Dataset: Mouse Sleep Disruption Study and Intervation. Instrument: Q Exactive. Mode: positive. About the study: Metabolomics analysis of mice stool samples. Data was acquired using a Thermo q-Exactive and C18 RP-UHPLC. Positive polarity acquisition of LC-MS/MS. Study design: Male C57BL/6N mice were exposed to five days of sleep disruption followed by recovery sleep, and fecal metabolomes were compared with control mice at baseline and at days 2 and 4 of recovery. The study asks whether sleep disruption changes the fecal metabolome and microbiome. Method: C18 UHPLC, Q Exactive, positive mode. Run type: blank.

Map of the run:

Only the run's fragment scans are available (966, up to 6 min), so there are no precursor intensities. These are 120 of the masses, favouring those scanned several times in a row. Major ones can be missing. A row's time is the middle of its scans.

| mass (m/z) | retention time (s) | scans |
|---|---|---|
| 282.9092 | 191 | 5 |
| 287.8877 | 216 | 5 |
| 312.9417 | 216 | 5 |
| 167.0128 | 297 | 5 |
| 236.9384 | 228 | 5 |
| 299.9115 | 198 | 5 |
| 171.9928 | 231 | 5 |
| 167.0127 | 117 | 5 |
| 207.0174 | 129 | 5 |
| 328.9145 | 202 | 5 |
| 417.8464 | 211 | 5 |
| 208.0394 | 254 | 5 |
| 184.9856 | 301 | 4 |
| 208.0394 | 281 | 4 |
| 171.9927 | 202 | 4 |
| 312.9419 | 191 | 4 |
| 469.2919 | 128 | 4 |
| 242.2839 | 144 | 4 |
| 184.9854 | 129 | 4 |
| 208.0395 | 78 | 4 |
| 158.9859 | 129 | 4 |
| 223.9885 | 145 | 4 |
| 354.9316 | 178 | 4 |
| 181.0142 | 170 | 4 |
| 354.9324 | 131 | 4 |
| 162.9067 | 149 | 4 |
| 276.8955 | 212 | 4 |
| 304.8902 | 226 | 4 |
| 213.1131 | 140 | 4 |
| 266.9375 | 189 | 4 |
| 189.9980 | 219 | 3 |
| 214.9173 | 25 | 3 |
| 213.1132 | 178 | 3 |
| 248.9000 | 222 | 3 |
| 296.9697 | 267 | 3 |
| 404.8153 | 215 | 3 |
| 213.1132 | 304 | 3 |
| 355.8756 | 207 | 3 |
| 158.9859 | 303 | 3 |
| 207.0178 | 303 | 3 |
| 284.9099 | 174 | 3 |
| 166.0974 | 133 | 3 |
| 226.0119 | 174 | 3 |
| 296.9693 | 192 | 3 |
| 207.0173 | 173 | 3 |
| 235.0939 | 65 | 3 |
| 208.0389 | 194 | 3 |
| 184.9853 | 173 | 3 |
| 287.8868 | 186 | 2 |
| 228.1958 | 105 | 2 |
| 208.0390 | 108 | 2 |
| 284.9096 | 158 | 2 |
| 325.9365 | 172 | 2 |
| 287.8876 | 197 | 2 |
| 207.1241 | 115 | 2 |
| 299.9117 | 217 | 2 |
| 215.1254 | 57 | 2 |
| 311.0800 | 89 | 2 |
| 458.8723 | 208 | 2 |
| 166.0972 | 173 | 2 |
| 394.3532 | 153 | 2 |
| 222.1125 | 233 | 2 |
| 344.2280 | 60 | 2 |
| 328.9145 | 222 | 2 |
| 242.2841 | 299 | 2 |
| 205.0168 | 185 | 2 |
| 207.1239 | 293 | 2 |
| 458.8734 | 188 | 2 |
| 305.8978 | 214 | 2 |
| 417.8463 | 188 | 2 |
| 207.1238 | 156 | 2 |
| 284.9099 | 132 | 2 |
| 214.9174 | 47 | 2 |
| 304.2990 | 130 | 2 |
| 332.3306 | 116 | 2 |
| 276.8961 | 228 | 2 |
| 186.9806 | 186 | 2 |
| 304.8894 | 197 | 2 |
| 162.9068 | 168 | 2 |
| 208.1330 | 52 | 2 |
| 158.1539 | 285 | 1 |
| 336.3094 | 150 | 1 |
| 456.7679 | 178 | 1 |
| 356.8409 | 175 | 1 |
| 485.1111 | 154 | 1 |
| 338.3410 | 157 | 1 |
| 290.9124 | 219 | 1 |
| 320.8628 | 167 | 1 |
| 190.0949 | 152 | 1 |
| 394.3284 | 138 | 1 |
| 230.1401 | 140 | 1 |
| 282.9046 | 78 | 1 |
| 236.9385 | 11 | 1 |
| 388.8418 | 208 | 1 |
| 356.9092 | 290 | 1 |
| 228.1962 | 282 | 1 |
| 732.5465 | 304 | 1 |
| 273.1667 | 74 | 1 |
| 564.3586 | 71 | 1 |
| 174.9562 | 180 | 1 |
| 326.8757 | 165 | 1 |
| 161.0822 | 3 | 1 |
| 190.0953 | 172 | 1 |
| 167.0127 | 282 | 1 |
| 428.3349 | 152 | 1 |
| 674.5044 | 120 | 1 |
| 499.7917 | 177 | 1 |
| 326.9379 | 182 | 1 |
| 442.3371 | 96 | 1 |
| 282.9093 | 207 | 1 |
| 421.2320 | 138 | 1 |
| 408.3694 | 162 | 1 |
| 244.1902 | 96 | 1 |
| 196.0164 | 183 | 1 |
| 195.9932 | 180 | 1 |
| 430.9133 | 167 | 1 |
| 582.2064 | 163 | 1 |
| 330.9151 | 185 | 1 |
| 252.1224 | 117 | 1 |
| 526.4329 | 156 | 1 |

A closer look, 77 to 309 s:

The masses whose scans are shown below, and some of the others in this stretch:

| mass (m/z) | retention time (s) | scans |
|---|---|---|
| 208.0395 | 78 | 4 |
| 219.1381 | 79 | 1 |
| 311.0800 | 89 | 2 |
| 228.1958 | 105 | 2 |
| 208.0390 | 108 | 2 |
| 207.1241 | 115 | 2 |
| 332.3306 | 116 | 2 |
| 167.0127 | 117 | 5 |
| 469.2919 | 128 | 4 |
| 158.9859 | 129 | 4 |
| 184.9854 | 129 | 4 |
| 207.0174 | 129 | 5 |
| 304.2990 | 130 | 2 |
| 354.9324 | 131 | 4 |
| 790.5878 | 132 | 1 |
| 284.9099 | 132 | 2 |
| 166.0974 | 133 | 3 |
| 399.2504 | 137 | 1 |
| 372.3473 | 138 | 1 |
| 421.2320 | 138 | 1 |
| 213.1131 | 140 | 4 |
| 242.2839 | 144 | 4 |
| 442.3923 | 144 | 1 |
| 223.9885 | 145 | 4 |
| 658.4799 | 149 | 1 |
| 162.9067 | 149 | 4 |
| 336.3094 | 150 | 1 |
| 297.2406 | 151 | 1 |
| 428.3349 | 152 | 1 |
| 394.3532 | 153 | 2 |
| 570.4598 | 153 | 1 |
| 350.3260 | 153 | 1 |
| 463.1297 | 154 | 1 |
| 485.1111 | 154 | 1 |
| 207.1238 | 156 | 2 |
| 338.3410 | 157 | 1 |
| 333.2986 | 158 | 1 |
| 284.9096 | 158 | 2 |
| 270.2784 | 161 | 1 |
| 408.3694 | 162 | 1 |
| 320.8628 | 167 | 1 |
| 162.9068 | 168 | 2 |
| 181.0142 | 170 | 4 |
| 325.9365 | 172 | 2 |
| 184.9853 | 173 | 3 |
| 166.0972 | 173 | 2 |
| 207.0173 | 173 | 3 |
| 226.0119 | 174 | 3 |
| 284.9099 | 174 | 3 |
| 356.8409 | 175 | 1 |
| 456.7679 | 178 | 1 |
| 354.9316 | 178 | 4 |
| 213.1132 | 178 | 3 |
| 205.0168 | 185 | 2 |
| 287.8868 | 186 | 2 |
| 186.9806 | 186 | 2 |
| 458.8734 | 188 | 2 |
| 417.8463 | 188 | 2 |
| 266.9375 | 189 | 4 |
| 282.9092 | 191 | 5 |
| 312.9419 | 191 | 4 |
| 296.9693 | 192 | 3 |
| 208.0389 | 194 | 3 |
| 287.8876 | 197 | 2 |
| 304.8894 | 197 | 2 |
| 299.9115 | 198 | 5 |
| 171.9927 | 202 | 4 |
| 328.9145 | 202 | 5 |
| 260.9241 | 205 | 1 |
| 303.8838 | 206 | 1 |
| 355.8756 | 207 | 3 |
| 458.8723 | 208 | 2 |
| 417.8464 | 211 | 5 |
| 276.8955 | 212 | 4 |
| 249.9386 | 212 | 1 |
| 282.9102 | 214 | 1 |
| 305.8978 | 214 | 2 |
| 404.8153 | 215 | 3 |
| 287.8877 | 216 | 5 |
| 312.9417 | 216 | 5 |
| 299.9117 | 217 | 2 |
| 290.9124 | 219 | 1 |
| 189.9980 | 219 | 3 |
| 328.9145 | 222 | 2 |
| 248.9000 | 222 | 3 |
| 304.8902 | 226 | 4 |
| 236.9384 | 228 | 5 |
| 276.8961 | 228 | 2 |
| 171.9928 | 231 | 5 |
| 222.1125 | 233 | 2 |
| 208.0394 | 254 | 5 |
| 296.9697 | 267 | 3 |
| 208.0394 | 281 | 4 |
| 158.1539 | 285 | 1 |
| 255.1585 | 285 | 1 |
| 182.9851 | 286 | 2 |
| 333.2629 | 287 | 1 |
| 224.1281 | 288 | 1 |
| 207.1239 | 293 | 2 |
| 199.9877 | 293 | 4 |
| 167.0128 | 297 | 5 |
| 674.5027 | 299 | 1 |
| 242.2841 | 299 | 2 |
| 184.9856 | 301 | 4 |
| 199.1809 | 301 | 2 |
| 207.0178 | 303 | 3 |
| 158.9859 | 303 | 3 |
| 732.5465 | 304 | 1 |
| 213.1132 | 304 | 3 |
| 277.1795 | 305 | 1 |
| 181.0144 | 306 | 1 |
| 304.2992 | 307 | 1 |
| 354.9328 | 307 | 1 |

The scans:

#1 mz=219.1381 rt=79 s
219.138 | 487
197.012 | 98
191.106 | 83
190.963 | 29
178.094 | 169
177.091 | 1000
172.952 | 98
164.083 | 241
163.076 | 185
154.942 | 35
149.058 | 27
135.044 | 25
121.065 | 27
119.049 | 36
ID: Composition C14H19O2+; not identified further. Estimated probability 0.99.
Candidates for C14H18O2 [M+H]+, with the chance of each:
  2,2,7,7-tetramethyl-3,6-dihydrofuro[3,2-g][1]benzofuran, CC1(C)Cc2ccc3c(c2O1)OC(C)(C)C3 0.23
  2,2-dimethyl-7-(2-methylprop-2-enoxy)-3H-1-benzofuran, C=C(C)COc1cccc2c1OC(C)(C)C2 0.17
  none of these 0.60
Peak formulas, by exact mass:
  163.076 C10H11O2+
  164.083 C10H12O2+•
  177.091 C11H13O2+
  191.106 C12H15O2+
  219.138 C14H19O2+ precursor

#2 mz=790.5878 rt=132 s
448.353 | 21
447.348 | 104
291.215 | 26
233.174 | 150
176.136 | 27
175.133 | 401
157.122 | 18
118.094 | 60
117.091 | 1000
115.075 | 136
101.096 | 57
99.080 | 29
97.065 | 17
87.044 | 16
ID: Ion C39H84NO14+, likely [M+NH4]+ of C39H80O14; structure open. Estimated probability 0.94. Likely class: Organooxygen compounds.
Candidates for C39H80O14 [M+NH4]+, with the chance of each:
  CC(O)COC(C)COC(C)COC(C)COC(C)COC(C)COC(C)COC(C)COC(C)COC(C)COC(C)COC(C)COC(C)CO 0.61
  none of these 0.39
Peak formulas, by exact mass:
  101.096 C6H13O+
  115.075 C6H11O2+
  117.091 C6H13O2+
  175.133 C9H19O3+
  233.174 C12H25O4+

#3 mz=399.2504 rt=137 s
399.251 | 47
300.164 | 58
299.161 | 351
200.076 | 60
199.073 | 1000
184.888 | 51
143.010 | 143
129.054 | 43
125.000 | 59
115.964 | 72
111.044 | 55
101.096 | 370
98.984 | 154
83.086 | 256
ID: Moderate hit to Tri(butoxyethyl)phosphate, P(=O)(OCCOCCCC)(OCCOCCCC)OCCOCCCC; C18H39O7P as [M+H]+. The formula is firmer than the structure. Class: Organic phosphoric acids and derivatives.
Peak formulas, by exact mass:
  83.086 C6H11+
  98.984 H4O4P+
  101.096 C6H13O+
  125.000 C2H6O4P+
  143.010 C2H8O5P+
  199.073 C6H16O5P+
  299.161 C12H28O6P+
  399.251 C18H40O7P+ precursor

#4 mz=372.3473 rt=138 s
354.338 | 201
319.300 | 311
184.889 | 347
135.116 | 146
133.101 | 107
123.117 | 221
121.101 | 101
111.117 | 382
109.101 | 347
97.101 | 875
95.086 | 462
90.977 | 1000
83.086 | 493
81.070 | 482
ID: Composition C22H46NO3+; not identified further. Estimated probability 1.00.
Peak formulas, by exact mass:
  81.070 C6H9+
  83.086 C6H11+
  95.086 C7H11+
  97.101 C7H13+
  109.101 C8H13+
  111.117 C8H15+
  121.101 C9H13+
  123.117 C9H15+
  133.101 C10H13+
  135.116 C10H15+
  319.300 C22H39O+
  354.338 C22H44NO2+

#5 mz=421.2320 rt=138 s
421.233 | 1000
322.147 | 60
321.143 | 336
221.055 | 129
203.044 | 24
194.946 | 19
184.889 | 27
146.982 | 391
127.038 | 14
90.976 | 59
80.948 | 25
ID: Appears at about the same time as scan 3, and together they fit one molecule, C18H39O7P, as [M+H]+ there and [M+Na]+ here. So this ion is probably C18H39NaO7P+.
Candidates for C18H39O7P [M+Na]+, with the chance of each:
  Tri(butoxyethyl)phosphate, CCCCOCCOP(=O)(OCCOCCCC)OCCOCCCC 0.17
  none of these 0.83
Peak formulas, by exact mass:
  146.982 C2H5NaO4P+
  203.044 C6H13NaO4P+
  221.055 C6H15NaO5P+
  321.143 C12H27NaO6P+
  421.233 C18H39NaO7P+ precursor

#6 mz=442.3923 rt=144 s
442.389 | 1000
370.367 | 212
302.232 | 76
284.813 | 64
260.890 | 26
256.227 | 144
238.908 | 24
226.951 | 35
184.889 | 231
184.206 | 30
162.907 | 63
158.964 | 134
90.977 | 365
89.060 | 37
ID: Best ion formula, uncertain: C26H52NO4+.

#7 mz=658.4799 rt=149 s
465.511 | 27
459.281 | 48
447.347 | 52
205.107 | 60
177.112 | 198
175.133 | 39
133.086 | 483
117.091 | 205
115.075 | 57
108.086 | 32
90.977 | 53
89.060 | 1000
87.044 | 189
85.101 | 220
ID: Unknown.

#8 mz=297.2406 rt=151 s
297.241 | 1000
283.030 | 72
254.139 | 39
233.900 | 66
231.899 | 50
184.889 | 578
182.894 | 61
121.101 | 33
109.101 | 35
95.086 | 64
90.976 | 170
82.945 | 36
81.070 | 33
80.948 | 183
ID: Best ion formula, uncertain: C18H33O3+. A better scan would help confirm this.

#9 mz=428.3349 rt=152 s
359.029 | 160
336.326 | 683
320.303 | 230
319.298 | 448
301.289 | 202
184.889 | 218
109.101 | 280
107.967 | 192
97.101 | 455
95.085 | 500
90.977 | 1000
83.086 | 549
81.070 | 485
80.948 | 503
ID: Best ion formula, uncertain: C24H46NO5+. Estimated probability 0.51.
Peak formulas, by exact mass:
  81.070 C6H9+
  83.086 C6H11+
  95.085 C7H11+
  97.101 C7H13+
  109.101 C8H13+
  301.289 C22H37+
  319.298 C22H39O+
  336.326 C22H42NO+

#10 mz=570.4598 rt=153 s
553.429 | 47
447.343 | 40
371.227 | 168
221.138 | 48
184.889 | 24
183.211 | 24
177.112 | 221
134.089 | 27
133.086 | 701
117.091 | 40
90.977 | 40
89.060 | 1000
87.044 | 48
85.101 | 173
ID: Ion C29H64NO9+, likely [M+NH4]+ of C29H60O9; structure open. Estimated probability 0.95. Likely class: Organooxygen compounds.
Candidates for C29H60O9 [M+NH4]+, with the chance of each:
  CCCCCCCCCCCC(C)OCCOCCOCCOCCOCCOCCOCCOCCO 0.26
  CCCCCCCCCCCCCOCCOCCOCCOCCOCCOCCOCCOCCO 0.14
  CCCCCCCCCCC(CC)OCCOCCOCCOCCOCCOCCOCCOCCO (in silico) 0.04
  CCCCCCC(CCCCCC)OCCOCCOCCOCCOCCOCCOCCOCCO (in silico) 0.03
  none of these 0.53
Peak formulas, by exact mass:
  85.101 C6H13+
  87.044 C4H7O2+
  89.060 C4H9O2+
  133.086 C6H13O3+
  177.112 C8H17O4+
  221.138 C10H21O5+
  371.227 C16H35O9+
  553.429 C29H61O9+

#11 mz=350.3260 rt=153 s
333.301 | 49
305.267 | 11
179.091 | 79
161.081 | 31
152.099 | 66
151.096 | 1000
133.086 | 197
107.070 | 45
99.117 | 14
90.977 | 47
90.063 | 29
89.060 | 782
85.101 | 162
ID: [M+NH4]+ of C19H40O4; a weak lead is 2-[2-(2-tridecoxyethoxy)ethoxy]ethanol, CCCCCCCCCCCCCOCCOCCOCCO or something close to it. Estimated probability 0.50. Likely class: Organooxygen compounds.
Peak formulas, by exact mass:
  85.101 C6H13+
  107.070 C4H11O3+
  151.096 C6H15O4+
  333.301 C19H41O4+

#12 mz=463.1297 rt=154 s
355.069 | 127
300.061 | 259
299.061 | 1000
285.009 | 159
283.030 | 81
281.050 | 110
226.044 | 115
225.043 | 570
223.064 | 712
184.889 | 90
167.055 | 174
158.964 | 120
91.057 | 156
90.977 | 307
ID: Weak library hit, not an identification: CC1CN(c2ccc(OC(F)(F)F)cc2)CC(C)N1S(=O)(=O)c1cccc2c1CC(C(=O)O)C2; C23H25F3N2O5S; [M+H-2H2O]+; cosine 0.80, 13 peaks.

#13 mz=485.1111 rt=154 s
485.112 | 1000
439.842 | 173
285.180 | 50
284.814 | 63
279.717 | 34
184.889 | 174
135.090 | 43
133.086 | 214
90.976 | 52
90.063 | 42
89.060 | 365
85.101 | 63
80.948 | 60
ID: Composition C23H21F3N2NaO3S+; not identified further. Another ion of the same compound would help confirm this. Estimated probability 0.97.
Peak formulas, by exact mass:
  85.101 C6H13+
  485.112 C23H21F3N2NaO3S+ precursor

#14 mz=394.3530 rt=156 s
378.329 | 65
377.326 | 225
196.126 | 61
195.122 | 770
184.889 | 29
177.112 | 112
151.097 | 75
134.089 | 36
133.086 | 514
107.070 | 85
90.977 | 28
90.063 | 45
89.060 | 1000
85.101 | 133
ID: Ion C21H48NO5+, likely [M+NH4]+ of C21H44O5; structure open. Estimated probability 0.97. Likely class: Organooxygen compounds.
Peak formulas, by exact mass:
  85.101 C6H13+
  107.070 C4H11O3+
  151.097 C6H15O4+
  195.122 C8H19O5+
  377.326 C21H45O5+

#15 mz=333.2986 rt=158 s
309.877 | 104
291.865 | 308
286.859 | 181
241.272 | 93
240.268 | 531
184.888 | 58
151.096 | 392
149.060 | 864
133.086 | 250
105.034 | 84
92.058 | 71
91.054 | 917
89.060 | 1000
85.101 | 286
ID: Elutes with scan 11, and together they fit one molecule, C19H40O4, as [M+NH4]+ there and [M+H]+ here. So this ion is probably C19H41O4+.
Candidates for C19H40O4 [M+H]+, with the chance of each:
  2-[2-(2-tridecoxyethoxy)ethoxy]ethanol, CCCCCCCCCCCCCOCCOCCOCCO 0.50
  2-[2-[2-(11-methyldodecoxy)ethoxy]ethoxy]ethanol, CC(C)CCCCCCCCCCOCCOCCOCCO 0.05
  none of these 0.45
Peak formulas, by exact mass:
  85.101 C6H13+
  91.054 C7H7+
  151.096 C6H15O4+

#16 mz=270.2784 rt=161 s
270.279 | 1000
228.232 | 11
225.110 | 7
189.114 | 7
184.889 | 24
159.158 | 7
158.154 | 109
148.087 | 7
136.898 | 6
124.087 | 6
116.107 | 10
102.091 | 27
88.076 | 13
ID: Ion C17H36NO+, likely [M+H]+ of C17H35NO; structure open. Estimated probability 0.93.
Candidates for C17H35NO [M+H]+, with the chance of each:
  N-octylnonanamide, CCCCCCCCNC(=O)CCCCCCCC 0.14
  N-(2-ethylhexyl)-3,5,5-trimethylhexanamide, CCCCC(CC)CNC(=O)CC(C)CC(C)(C)C 0.09
  7-methyl-N-octyloctanamide, CCCCCCCCNC(=O)CCCCCC(C)C 0.06
  none of these 0.71
Peak formulas, by exact mass:
  88.076 C4H10NO+
  102.091 C5H12NO+
  116.107 C6H14NO+
  158.154 C9H20NO+
  228.232 C14H30NO+
  270.279 C17H36NO+ precursor

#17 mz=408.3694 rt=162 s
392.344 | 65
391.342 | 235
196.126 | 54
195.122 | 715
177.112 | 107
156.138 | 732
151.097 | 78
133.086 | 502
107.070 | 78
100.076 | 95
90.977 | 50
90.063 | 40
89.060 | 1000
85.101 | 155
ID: Composition C22H50NO5+; not identified further. Estimated probability 0.99. Likely class: Organooxygen compounds.
Peak formulas, by exact mass:
  85.101 C6H13+
  107.070 C4H11O3+
  151.097 C6H15O4+
  156.138 C9H18NO+
  195.122 C8H19O5+
  391.342 C22H47O5+

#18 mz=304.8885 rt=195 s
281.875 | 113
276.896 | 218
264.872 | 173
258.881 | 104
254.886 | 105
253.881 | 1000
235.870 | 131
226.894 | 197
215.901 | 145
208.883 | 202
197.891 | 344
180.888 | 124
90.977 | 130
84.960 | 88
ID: Reads as inorganic or metal-containing ion. Estimated probability 0.80.

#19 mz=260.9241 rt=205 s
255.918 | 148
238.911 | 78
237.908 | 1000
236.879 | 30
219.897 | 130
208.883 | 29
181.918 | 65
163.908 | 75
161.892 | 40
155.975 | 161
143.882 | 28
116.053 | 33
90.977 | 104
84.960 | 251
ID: Reads as inorganic or metal-containing ion. Estimated probability 0.80.

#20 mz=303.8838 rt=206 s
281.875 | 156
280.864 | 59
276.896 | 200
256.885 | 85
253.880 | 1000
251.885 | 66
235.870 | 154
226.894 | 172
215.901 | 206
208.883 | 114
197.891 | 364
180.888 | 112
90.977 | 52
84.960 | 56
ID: Reads as inorganic or metal-containing ion. Estimated probability 0.80.

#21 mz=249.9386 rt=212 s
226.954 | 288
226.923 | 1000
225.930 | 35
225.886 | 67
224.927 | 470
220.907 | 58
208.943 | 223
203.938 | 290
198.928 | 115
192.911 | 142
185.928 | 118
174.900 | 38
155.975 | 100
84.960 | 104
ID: Reads as inorganic or metal-containing ion. Estimated probability 0.80.

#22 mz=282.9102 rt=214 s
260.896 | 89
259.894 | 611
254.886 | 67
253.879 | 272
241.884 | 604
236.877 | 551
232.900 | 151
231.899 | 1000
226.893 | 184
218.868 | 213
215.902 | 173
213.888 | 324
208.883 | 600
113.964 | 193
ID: Reads as inorganic or metal-containing ion. Estimated probability 0.80.

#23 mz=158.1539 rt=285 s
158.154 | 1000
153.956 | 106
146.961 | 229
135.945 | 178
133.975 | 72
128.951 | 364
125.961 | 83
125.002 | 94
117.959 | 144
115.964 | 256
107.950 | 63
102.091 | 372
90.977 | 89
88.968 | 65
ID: Best ion formula, uncertain: C9H20NO+.

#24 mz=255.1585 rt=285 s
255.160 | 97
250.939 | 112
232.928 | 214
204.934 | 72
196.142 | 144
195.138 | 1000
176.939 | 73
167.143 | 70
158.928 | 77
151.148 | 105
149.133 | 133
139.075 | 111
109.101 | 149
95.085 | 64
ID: Ion C14H23O4+, likely [M+H]+ of C14H22O4; structure open. Estimated probability 0.88.
Peak formulas, by exact mass:
  95.085 C7H11+
  109.101 C8H13+
  139.075 C8H11O2+
  149.133 C11H17+
  151.148 C11H19+
  167.143 C11H19O+
  195.138 C12H19O2+
  255.160 C14H23O4+ precursor

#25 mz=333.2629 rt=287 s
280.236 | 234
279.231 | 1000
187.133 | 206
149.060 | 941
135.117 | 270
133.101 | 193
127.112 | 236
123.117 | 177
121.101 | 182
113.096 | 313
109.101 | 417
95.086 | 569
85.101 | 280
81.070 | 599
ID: [M+H]+ of C18H36O5; a weak lead is 9,10,11-trihydroxyoctadecanoic acid, CCCCCCCC(O)C(O)C(O)CCCCCCCC(=O)O or something close to it. Estimated probability 0.65. Likely class: Fatty Acyls.
Candidates for C18H36O5 [M+H]+, with the chance of each:
  9,10,11-trihydroxyoctadecanoic acid, CCCCCCCC(O)C(O)C(O)CCCCCCCC(=O)O 0.12
  Isophloionolic acid, O=C(O)CCCCCCCC(O)C(O)CCCCCCCCO 0.05
  9,10,12-trihydroxyoctadecanoic acid, CCCCCCC(O)CC(O)C(O)CCCCCCCC(=O)O 0.03
  none of these 0.80
Peak formulas, by exact mass:
  81.070 C6H9+
  85.101 C6H13+
  95.086 C7H11+
  109.101 C8H13+
  113.096 C7H13O+
  121.101 C9H13+
  123.117 C9H15+
  127.112 C8H15O+
  133.101 C10H13+
  135.117 C10H15+
  187.133 C10H19O3+
  279.231 C18H31O2+

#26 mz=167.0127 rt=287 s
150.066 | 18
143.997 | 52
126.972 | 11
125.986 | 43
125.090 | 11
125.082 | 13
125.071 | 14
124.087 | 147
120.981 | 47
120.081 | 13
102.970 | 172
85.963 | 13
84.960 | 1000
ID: Reads as inorganic or metal-containing ion. Estimated probability 0.80.

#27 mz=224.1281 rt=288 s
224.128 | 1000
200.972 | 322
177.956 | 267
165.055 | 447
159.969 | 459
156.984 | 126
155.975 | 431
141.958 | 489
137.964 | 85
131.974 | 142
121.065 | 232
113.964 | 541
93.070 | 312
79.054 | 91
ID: Composition C12H18NO3+; not identified further. A better scan would help confirm this. Some main peaks are unassigned, so the spectrum may be mixed.

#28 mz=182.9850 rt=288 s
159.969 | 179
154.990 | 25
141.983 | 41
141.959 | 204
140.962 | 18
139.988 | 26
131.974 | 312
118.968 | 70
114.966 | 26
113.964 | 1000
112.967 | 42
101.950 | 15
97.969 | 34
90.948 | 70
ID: Reads as inorganic or metal-containing ion. Estimated probability 0.80.

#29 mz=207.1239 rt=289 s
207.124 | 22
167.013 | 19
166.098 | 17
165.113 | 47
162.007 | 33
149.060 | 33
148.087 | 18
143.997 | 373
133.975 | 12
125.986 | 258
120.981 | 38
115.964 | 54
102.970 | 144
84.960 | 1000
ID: Best ion formula, uncertain: C10H15N4O+. Another ion of the same compound would help confirm this. Some main peaks are unassigned, so the spectrum may be mixed.

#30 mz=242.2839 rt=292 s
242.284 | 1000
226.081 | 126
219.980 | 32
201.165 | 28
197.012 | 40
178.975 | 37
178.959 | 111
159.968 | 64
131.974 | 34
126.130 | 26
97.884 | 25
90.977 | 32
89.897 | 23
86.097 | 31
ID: Composition C16H36N+; not identified further.

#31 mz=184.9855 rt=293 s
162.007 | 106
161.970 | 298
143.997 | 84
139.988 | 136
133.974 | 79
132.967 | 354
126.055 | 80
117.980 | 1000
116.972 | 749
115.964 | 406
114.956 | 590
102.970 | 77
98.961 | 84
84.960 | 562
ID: Reads as inorganic or metal-containing ion. Estimated probability 0.80.

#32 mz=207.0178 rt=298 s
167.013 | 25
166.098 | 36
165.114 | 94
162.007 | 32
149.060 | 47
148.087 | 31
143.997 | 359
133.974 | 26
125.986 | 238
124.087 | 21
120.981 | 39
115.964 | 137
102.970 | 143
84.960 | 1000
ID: Reads as inorganic or metal-containing ion. Estimated probability 0.80.

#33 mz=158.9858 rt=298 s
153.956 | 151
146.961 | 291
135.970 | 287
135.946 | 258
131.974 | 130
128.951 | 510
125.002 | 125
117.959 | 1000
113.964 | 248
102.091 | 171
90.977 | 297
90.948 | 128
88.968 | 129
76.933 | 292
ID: Reads as inorganic or metal-containing ion. Estimated probability 0.80.

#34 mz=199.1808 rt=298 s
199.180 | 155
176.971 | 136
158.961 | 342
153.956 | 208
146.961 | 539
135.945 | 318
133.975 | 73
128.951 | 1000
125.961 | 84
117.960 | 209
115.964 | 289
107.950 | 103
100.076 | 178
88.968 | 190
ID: Reads as inorganic or metal-containing ion. Estimated probability 0.80.

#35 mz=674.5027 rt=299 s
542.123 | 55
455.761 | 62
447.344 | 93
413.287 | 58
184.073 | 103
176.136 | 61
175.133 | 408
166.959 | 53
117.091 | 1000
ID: [M+NH4]+ of C33H68O12; best candidate, uncertain: PPG (11), CC(O)COC(C)COC(C)COC(C)COC(C)COC(C)COC(C)COC(C)COC(C)COC(C)COC(C)CO. Estimated probability 0.66. Likely class: Organooxygen compounds. A better scan would help confirm this.
Candidates for C33H68O12 [M+NH4]+, with the chance of each:
  PPG (11), CC(O)COC(C)COC(C)COC(C)COC(C)COC(C)COC(C)COC(C)COC(C)COC(C)COC(C)CO 0.66
  none of these 0.34
Peak formulas, by exact mass:
  117.091 C6H13O2+
  175.133 C9H19O3+

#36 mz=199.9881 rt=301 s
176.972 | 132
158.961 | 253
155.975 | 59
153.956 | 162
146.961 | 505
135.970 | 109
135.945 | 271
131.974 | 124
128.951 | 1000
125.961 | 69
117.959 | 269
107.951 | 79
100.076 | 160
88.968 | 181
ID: Reads as inorganic or metal-containing ion. Estimated probability 0.80.

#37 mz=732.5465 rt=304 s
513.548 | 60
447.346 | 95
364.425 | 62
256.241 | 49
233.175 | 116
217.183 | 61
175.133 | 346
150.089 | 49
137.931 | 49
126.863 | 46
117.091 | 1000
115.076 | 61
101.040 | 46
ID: [M+NH4]+ of C36H74O13; best candidate, uncertain: PPG (12), CC(O)COC(C)COC(C)COC(C)COC(C)COC(C)COC(C)COC(C)COC(C)COC(C)COC(C)COC(C)CO. Estimated probability 0.66. Likely class: Organooxygen compounds.
Candidates for C36H74O13 [M+NH4]+, with the chance of each:
  PPG (12), CC(O)COC(C)COC(C)COC(C)COC(C)COC(C)COC(C)COC(C)COC(C)COC(C)COC(C)COC(C)CO 0.66
  none of these 0.34
Peak formulas, by exact mass:
  115.076 C6H11O2+
  117.091 C6H13O2+
  175.133 C9H19O3+
  233.175 C12H25O4+

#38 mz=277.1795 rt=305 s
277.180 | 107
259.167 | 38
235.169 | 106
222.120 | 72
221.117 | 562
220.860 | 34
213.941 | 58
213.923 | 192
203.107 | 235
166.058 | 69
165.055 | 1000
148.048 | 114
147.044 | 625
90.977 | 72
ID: [M+H]+ of C17H24O3; a weak lead is 3,5-Di-tert-butyl-4-hydroxycinnamic acid, (E)-, CC(C)(C)c1cc(C=CC(=O)O)cc(C(C)(C)C)c1O or something close to it. Estimated probability 0.52. Likely class: Cinnamic acids and derivatives.
Candidates for C17H24O3 [M+H]+, with the chance of each:
  3,5-Di-tert-butyl-4-hydroxycinnamic acid, (E)-, CC(C)(C)c1cc(C=CC(=O)O)cc(C(C)(C)C)c1O 0.49
  6,8-ditert-butyl-2-hydroxy-2,3-dihydrochromen-4-one, CC(C)(C)c1cc2c(c(C(C)(C)C)c1)OC(O)CC2=O 0.04
  none of these 0.47
Peak formulas, by exact mass:
  147.044 C9H7O2+
  165.055 C9H9O3+
  203.107 C13H15O2+
  221.117 C13H17O3+
  235.169 C15H23O2+
  277.180 C17H25O3+ precursor

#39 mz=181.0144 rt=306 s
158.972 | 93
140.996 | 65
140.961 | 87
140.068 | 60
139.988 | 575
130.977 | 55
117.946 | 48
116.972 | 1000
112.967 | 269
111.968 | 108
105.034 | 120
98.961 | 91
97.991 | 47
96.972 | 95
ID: Reads as inorganic or metal-containing ion. Estimated probability 0.80.

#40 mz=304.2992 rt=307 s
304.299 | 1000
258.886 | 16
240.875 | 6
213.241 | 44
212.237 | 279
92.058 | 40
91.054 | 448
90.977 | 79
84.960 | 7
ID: [M]+ of C21H38N; probably Benzododecinium, CCCCCCCCCCCC[N+](C)(C)Cc1ccccc1 or a near isomer. Estimated probability 0.79. Likely class: Benzene and substituted derivatives.
Peak formulas, by exact mass:
  91.054 C7H7+
  212.237 C14H30N+
  304.299 C21H38N+ precursor

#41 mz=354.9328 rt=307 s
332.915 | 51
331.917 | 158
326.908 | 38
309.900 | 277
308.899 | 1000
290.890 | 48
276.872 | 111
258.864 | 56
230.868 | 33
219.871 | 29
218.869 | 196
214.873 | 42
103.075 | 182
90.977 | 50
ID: Reads as inorganic or metal-containing ion. Estimated probability 0.80.

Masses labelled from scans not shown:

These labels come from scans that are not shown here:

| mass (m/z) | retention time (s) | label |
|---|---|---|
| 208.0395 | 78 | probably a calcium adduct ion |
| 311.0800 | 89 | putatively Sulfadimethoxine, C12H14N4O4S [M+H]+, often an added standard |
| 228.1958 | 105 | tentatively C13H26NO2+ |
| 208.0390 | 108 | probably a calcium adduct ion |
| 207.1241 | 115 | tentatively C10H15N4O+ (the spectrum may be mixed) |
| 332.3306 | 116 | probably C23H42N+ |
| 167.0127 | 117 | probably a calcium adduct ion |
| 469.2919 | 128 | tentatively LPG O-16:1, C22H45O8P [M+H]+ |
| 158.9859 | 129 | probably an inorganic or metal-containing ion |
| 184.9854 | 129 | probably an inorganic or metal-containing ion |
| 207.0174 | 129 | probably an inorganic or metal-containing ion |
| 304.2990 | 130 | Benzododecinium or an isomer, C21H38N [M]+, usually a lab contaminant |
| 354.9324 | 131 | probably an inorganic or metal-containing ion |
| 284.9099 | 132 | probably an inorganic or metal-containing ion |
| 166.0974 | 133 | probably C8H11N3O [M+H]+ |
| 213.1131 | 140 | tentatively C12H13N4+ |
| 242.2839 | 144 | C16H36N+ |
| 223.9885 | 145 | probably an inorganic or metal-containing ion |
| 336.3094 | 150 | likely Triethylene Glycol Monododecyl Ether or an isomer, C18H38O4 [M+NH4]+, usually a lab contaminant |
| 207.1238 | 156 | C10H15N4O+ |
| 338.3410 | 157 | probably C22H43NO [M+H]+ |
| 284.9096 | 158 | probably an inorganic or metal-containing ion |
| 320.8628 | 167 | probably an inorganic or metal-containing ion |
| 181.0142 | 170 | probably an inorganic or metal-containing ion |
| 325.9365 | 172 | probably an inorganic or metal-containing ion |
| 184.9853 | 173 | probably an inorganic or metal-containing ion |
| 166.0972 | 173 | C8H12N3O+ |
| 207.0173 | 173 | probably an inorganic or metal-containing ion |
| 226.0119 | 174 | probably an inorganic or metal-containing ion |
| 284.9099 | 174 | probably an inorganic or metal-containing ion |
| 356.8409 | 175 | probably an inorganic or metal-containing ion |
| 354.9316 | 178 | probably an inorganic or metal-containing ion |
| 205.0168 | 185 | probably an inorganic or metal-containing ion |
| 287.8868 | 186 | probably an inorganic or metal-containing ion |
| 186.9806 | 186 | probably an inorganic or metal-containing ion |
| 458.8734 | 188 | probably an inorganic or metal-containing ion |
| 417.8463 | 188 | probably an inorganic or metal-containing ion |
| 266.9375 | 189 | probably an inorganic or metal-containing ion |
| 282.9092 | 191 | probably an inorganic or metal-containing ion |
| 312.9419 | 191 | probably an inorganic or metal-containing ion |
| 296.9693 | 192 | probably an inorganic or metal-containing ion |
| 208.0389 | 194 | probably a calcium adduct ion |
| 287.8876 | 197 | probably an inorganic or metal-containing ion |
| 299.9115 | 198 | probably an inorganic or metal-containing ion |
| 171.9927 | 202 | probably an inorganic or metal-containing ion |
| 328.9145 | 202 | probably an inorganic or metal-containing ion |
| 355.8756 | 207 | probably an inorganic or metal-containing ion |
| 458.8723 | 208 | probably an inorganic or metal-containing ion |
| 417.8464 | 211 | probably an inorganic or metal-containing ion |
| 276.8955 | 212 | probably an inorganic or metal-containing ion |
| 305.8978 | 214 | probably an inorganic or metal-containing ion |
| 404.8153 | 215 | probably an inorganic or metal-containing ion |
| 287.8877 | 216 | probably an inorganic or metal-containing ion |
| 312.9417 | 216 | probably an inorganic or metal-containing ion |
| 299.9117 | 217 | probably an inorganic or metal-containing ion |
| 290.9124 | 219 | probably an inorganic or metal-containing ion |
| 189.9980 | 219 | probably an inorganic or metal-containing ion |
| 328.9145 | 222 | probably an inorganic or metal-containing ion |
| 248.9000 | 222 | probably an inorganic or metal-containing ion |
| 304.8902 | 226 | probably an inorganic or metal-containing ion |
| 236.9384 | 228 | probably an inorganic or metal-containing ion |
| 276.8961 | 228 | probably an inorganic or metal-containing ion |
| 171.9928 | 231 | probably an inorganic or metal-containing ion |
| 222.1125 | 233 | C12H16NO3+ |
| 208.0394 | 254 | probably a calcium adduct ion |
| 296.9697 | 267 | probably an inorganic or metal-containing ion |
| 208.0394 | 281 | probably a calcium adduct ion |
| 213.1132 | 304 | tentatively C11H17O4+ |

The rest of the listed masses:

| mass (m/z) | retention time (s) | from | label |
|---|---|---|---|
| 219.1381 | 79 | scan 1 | C14H19O2+ |
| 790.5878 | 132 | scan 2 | probably C39H80O14 [M+NH4]+ |
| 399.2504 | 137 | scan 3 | tentatively Tri(butoxyethyl)phosphate or an isomer, C18H39O7P [M+H]+, usually a lab contaminant |
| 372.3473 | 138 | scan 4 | C22H46NO3+ |
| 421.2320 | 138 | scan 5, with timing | probably [M+Na]+ of the molecule that gives 399.2504 (tentatively Tri(butoxyethyl)phosphate or an isomer), usually a lab contaminant |
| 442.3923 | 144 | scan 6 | tentatively C26H52NO4+ |
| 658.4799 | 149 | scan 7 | not assigned |
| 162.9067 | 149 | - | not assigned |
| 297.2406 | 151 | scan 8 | tentatively C18H33O3+ |
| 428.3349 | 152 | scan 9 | tentatively C24H46NO5+ |
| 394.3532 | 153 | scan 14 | probably C21H44O5 [M+NH4]+, in a PEG-type series, so probably a contaminant |
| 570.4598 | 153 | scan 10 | probably C29H60O9 [M+NH4]+, in a PEG-type series, so probably a contaminant |
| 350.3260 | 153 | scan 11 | tentatively 2-[2-(2-tridecoxyethoxy)ethoxy]ethanol or an isomer, C19H40O4 [M+NH4]+, usually a lab contaminant |
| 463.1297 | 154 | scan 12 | not assigned |
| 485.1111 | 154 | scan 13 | probably C23H21F3N2NaO3S+ |
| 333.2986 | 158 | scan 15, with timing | probably [M+H]+ of the molecule that gives 350.3260 (tentatively 2-[2-(2-tridecoxyethoxy)ethoxy]ethanol or an isomer), usually a lab contaminant |
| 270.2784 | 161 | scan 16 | probably C17H35NO [M+H]+ |
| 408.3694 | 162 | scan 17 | C22H50NO5+ |
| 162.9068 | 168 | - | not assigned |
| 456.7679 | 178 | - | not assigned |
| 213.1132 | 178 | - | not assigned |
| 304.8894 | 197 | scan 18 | probably an inorganic or metal-containing ion |
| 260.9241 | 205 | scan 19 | probably an inorganic or metal-containing ion |
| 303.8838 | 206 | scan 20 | probably an inorganic or metal-containing ion |
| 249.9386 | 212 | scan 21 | probably an inorganic or metal-containing ion |
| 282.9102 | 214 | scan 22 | probably an inorganic or metal-containing ion |
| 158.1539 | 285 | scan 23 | tentatively C9H20NO+ |
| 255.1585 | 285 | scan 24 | probably C14H22O4 [M+H]+ |
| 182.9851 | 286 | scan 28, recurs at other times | probably an inorganic or metal-containing ion (perhaps background, or a peak's tail) |
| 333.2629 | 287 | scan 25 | tentatively 9,10,11-trihydroxyoctadecanoic acid or an isomer, C18H36O5 [M+H]+ |
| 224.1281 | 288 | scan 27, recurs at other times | probably C12H18NO3+ (the spectrum may be mixed) (perhaps background, or a peak's tail) |
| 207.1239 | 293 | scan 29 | tentatively C10H15N4O+ (the spectrum may be mixed) |
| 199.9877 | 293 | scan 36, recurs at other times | probably an inorganic or metal-containing ion (perhaps background, or a peak's tail) |
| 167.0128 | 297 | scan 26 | probably an inorganic or metal-containing ion |
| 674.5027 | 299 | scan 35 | tentatively PPG (11), C33H68O12 [M+NH4]+, usually a lab contaminant |
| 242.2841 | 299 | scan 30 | probably C16H36N+ |
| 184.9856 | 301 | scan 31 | probably an inorganic or metal-containing ion |
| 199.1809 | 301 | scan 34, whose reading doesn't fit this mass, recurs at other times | not assigned (perhaps background, or a peak's tail) |
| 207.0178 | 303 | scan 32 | probably an inorganic or metal-containing ion |
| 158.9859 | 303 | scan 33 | probably an inorganic or metal-containing ion |
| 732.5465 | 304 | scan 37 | tentatively PPG (12), C36H74O13 [M+NH4]+, usually a lab contaminant |
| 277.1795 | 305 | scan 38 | tentatively 3,5-Di-tert-butyl-4-hydroxycinnamic acid, (E)- or an isomer, C17H24O3 [M+H]+, usually a lab contaminant |
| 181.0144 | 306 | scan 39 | probably an inorganic or metal-containing ion |
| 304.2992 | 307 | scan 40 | likely Benzododecinium or an isomer, C21H38N [M]+, usually a lab contaminant |
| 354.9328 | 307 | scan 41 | probably an inorganic or metal-containing ion |

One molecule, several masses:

- At 137 s, 2 masses probably come from one molecule, tentatively Tri(butoxyethyl)phosphate or an isomer (C18H39O7P), usually a lab contaminant: 399.2504 [M+H]+ and 421.2320 [M+Na]+.
- At 153 s, 2 masses probably come from one molecule, tentatively 2-[2-(2-tridecoxyethoxy)ethoxy]ethanol or an isomer (C19H40O4), usually a lab contaminant: 350.3260 [M+NH4]+ and 333.2986 [M+H]+.